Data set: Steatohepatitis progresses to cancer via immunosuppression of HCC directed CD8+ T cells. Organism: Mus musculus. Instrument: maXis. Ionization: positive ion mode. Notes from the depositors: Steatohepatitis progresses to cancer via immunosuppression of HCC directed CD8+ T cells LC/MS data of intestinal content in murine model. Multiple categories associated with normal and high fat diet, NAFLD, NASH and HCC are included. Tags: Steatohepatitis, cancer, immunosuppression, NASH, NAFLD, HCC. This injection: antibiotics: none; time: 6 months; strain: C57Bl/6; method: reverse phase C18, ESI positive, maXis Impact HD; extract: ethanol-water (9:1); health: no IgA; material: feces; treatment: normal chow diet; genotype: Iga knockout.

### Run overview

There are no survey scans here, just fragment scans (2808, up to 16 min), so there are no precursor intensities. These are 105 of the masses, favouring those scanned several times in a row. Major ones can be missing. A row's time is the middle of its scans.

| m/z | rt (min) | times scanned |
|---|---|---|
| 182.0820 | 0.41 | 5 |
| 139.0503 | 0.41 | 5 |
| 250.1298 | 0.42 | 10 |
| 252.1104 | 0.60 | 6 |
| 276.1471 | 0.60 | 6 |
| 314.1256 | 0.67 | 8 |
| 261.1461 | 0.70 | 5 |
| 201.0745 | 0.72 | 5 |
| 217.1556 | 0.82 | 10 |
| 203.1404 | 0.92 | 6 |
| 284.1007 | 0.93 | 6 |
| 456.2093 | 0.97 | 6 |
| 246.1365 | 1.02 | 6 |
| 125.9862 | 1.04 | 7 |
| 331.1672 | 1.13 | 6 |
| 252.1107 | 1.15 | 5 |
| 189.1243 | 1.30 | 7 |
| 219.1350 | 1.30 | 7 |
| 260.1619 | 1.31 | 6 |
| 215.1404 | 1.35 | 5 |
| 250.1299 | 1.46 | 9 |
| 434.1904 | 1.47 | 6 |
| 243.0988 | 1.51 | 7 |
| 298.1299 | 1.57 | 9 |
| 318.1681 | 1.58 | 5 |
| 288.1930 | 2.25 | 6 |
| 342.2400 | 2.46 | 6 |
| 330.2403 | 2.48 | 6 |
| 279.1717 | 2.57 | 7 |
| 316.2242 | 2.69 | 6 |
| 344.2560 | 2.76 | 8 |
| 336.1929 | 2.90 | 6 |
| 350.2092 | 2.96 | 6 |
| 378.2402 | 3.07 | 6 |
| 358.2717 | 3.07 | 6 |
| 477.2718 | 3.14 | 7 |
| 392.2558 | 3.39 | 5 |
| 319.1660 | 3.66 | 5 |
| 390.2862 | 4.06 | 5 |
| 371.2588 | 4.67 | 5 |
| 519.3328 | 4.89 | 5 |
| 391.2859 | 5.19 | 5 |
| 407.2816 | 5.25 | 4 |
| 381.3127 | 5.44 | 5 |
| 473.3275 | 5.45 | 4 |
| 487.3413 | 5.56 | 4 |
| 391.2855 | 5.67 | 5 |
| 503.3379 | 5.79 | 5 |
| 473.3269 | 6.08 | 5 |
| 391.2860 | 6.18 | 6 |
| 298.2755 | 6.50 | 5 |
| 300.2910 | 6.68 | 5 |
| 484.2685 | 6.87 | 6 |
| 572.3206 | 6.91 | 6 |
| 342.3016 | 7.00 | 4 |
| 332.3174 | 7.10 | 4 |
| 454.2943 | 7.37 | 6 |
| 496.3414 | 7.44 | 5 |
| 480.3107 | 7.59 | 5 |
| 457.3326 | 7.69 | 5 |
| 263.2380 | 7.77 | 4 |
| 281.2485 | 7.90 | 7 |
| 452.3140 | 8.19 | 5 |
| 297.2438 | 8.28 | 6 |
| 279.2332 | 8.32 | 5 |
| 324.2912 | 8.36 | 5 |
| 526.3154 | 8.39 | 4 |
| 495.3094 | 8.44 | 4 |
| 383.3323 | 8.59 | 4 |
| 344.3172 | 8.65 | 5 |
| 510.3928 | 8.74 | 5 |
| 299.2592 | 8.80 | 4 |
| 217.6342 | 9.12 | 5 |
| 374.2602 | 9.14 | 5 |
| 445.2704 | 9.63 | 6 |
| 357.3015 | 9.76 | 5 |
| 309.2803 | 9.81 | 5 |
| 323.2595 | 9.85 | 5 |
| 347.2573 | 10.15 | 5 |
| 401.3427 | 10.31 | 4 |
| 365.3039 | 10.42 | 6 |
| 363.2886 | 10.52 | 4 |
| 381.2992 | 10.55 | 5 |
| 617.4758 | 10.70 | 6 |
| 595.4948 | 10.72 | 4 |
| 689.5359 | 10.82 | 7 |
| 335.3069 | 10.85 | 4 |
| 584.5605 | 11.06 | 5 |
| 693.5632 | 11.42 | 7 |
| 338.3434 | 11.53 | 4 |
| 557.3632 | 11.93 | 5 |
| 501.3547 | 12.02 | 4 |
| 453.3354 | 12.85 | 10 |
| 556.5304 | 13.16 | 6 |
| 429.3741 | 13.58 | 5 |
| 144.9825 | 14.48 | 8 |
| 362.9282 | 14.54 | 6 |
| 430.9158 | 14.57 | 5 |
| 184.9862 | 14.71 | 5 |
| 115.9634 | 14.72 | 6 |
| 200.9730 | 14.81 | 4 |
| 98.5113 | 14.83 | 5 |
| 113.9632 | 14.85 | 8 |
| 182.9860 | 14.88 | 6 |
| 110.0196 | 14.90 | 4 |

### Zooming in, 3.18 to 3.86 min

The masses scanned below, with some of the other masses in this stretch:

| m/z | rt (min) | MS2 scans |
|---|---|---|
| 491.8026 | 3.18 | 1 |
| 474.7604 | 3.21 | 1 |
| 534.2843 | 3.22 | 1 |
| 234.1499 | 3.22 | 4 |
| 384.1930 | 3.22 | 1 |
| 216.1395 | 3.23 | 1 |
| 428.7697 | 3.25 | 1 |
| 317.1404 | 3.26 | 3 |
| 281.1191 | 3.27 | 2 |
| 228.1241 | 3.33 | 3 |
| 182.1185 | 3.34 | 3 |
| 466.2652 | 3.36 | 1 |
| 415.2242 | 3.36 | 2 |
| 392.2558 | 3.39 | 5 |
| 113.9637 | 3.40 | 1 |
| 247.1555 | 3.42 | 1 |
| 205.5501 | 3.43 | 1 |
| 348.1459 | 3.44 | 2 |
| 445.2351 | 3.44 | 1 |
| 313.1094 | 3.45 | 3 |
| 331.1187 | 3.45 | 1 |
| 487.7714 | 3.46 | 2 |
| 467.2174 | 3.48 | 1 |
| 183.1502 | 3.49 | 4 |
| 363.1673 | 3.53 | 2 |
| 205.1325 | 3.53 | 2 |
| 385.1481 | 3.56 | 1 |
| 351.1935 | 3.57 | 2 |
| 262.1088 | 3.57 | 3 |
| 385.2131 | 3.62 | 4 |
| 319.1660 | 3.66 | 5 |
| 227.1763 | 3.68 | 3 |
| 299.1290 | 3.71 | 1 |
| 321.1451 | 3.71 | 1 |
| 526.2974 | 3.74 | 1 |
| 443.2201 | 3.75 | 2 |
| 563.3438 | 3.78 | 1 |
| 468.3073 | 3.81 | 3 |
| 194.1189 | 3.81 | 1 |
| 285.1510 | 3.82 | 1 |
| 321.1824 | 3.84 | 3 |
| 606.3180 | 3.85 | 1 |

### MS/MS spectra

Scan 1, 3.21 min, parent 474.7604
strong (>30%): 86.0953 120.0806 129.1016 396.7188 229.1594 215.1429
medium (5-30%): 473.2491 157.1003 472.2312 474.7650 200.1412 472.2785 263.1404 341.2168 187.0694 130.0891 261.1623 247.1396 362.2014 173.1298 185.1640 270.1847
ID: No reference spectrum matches. Formula: undetermined. By mass alone: 120.0806 C8H10N+.

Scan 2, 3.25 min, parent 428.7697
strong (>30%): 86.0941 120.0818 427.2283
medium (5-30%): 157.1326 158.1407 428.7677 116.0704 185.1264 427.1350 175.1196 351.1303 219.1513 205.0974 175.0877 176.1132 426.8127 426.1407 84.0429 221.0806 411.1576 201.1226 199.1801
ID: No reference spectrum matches. Formula: undetermined. By mass alone: 120.0818 C8H10N+, 116.0704 C5H10NO2+.

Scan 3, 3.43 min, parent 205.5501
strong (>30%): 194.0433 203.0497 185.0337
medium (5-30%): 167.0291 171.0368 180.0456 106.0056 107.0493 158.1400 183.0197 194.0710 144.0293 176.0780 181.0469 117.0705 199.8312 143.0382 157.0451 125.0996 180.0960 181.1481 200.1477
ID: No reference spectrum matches. Formula: undetermined.

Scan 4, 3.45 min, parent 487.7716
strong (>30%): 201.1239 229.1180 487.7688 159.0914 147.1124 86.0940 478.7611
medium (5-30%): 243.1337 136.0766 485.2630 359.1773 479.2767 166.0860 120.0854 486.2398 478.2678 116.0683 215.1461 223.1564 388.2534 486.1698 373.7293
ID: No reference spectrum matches. Formula: undetermined. By mass alone: 159.0914 C10H11N2+, 147.1124 C6H15N2O2+, 136.0766 C8H10NO+.

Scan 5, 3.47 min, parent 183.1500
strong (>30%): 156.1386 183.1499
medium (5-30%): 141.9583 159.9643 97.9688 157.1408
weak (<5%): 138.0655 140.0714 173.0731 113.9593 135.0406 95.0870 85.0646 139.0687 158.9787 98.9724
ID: Ion C10H19N2O+, likely [M+H]+ of C10H18N2O; structure open. Estimated probability 0.89.
Peak assignments: 183.1499 precursor; 156.1386 C9H18NO+

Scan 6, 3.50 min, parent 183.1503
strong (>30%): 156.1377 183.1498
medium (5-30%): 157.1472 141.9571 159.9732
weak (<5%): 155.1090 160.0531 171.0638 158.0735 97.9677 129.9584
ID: Ion C10H19N2O+, likely [M+H]+ of C10H18N2O; structure open. A better scan would help confirm this. Estimated probability 0.86.
Peak assignments: 183.1498 precursor; 156.1377 C9H18NO+

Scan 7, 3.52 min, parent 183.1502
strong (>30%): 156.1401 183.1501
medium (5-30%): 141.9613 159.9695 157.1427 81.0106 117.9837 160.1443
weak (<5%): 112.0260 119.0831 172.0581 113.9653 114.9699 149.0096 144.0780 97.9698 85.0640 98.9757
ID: Ion formula C10H19N2O+; adduct and structure open. A better scan would help confirm this. Much of the strong signal is not assigned to this ion.

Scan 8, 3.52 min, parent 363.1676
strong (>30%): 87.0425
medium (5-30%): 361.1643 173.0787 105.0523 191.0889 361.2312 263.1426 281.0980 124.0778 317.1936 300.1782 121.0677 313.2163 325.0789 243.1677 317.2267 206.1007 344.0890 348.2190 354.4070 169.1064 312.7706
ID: Best ion formula, uncertain: C16H27O9+. A better scan would help confirm this. Much of the strong signal is not assigned to this ion.

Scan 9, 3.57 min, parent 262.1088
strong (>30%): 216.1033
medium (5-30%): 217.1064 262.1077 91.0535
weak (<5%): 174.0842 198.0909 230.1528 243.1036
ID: Best ion formula, uncertain: C14H16NO4+. A better scan would help confirm this. Estimated probability 0.85.
Peak assignments: 262.1077 precursor; 216.1033 C13H14NO2+; 198.0909 C13H12NO+; 91.0535 C7H7+

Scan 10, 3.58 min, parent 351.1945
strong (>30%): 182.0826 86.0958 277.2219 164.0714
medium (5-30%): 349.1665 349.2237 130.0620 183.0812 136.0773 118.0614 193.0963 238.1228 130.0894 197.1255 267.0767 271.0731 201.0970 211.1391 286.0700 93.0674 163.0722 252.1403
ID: Best ion formula, uncertain: C18H27N2O5+. A better scan would help confirm this.

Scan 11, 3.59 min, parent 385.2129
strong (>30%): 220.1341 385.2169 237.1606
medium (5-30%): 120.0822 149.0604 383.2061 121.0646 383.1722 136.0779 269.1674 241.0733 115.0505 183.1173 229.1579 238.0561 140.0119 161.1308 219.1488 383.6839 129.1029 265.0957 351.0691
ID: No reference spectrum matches. Formula: undetermined. By mass alone: 129.1029 C6H13N2O+, 115.0505 C4H7N2O2+.

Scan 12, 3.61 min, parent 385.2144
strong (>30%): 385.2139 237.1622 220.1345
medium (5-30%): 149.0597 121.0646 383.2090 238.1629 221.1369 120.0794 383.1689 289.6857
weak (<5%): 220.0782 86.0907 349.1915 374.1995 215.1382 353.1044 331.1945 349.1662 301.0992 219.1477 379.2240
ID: Ion formula C22H29N2O4+; adduct and structure open. A better scan would help confirm this. Estimated probability 0.90.
Peak assignments: 385.2139 precursor; 349.1915 C22H25N2O2+; 220.1345 C13H18NO2+; 215.1382 C10H19N2O3+; 149.0597 C9H9O2+; 121.0646 C8H9O+

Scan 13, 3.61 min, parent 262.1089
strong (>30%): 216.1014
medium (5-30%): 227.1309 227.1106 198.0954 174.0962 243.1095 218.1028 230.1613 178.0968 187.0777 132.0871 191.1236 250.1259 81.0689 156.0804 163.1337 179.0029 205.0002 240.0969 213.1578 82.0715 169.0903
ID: Best ion formula, uncertain: C14H16NO4+. Estimated probability 0.59.
Peak assignments: 216.1014 C13H14NO2+; 156.0804 C11H10N+

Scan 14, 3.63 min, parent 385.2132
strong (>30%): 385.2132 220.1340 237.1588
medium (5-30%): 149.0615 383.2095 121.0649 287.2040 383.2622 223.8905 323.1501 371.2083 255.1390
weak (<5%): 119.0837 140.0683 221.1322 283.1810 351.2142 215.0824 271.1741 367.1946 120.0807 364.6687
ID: Ion formula C22H29N2O4+; adduct and structure open.

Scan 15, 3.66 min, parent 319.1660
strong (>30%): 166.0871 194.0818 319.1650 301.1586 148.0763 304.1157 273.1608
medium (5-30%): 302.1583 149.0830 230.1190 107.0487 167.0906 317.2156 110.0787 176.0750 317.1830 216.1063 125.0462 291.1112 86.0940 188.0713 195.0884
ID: Ion C17H23N2O4+, likely [M+H]+ of C17H22N2O4; structure open. Estimated probability 0.89.
Peak assignments: 319.1650 precursor; 273.1608 C16H21N2O2+; 230.1190 C14H16NO2+; 194.0818 C10H12NO3+; 188.0713 C11H10NO2+; 166.0871 C9H12NO2+; 149.0830 C9H11NO+•; 148.0763 C9H10NO+; 107.0487 C7H7O+

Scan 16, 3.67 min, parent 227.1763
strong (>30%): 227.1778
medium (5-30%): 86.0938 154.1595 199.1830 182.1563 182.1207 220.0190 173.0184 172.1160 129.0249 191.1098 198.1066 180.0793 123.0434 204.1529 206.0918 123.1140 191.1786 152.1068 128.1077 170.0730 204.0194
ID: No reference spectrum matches. Formula: undetermined. By mass alone: 154.1595 C10H20N+, 128.1077 C7H14NO+.

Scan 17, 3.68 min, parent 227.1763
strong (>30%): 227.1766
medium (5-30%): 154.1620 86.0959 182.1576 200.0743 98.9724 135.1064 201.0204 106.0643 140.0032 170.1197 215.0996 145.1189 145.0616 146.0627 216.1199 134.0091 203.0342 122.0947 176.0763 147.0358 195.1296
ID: Best ion formula, uncertain: C12H23N2O2+.

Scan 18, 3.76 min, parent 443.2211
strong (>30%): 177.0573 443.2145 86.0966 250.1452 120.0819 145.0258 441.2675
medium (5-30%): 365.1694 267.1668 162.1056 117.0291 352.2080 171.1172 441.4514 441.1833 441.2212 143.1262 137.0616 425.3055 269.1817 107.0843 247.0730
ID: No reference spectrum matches. Formula: undetermined. By mass alone: 171.1172 C13H15+, 86.0966 C5H12N+.

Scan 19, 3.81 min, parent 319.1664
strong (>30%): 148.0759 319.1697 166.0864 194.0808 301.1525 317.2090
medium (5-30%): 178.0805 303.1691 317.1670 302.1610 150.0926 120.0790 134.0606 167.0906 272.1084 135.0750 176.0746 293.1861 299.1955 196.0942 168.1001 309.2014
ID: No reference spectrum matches. Tentative formulas, best first: C17H23N2O4+ 0.80. If right, neutral C17H22N2O4, [M+H]+. If C17H23N2O4+: fragments: 194.0808 C10H12NO3+, 166.0864 C9H12NO2+, 150.0926 C9H12NO+, 148.0759 C9H10NO+, 134.0606 C8H8NO+.

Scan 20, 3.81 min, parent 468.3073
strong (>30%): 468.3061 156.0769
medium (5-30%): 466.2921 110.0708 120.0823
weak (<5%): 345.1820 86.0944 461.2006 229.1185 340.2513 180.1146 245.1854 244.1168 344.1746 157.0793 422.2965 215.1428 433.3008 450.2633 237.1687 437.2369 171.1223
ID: Best ion formula, uncertain: C24H42N3O6+.

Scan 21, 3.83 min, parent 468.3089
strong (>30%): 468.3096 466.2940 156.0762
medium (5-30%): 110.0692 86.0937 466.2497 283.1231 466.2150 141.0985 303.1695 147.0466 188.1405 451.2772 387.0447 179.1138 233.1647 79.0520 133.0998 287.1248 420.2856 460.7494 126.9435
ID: Best ion formula, uncertain: C24H42N3O6+.

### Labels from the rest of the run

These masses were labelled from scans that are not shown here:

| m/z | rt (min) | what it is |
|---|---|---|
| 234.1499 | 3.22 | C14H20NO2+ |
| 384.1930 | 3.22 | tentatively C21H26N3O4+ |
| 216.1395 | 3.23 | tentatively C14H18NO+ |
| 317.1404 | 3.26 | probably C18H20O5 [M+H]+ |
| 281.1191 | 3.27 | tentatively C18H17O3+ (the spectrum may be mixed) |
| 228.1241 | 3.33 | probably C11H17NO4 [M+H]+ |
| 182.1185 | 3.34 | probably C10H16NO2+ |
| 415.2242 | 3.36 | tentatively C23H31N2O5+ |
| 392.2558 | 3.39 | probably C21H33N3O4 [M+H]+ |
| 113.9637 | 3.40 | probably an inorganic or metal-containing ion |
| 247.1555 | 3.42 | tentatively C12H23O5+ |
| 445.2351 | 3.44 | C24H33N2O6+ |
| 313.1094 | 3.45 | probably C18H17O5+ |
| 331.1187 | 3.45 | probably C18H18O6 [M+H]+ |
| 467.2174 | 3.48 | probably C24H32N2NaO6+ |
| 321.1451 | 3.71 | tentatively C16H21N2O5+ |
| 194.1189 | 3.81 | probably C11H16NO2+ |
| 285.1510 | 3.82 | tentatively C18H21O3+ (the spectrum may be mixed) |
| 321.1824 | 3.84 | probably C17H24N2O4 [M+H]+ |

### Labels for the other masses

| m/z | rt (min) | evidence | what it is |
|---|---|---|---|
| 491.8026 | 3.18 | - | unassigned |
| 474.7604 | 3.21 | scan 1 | unassigned |
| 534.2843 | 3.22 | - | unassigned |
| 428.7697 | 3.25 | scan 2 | unassigned |
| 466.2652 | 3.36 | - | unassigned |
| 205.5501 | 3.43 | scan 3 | unassigned |
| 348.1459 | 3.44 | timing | probably [M+NH4]+ of the molecule that gives 331.1187 (C18H18O6) |
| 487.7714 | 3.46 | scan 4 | unassigned |
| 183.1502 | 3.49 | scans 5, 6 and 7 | probably C10H18N2O [M+H]+ |
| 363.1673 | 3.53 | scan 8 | tentatively C16H27O9+ (the spectrum may be mixed) |
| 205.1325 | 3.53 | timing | probably [M+Na]+ of the molecule that gives 183.1502 (C10H18N2O) |
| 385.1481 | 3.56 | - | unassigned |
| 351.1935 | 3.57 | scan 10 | tentatively C18H27N2O5+ |
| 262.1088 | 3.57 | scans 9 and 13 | tentatively C14H16NO4+ |
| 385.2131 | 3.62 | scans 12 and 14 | probably C22H29N2O4+ |
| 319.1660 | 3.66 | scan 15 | probably C17H22N2O4 [M+H]+ |
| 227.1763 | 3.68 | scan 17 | tentatively C12H23N2O2+ |
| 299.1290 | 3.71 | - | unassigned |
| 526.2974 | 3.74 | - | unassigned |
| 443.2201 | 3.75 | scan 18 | unassigned |
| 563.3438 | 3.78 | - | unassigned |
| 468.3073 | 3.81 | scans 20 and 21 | tentatively C24H42N3O6+ |
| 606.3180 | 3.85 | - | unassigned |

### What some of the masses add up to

- At 3.45 min, 2 masses probably come from one molecule, C18H18O6: 331.1187 [M+H]+ and 348.1459 [M+NH4]+.
- At 3.49 min, 2 masses probably come from one molecule, C10H18N2O: 183.1502 [M+H]+ and 205.1325 [M+Na]+.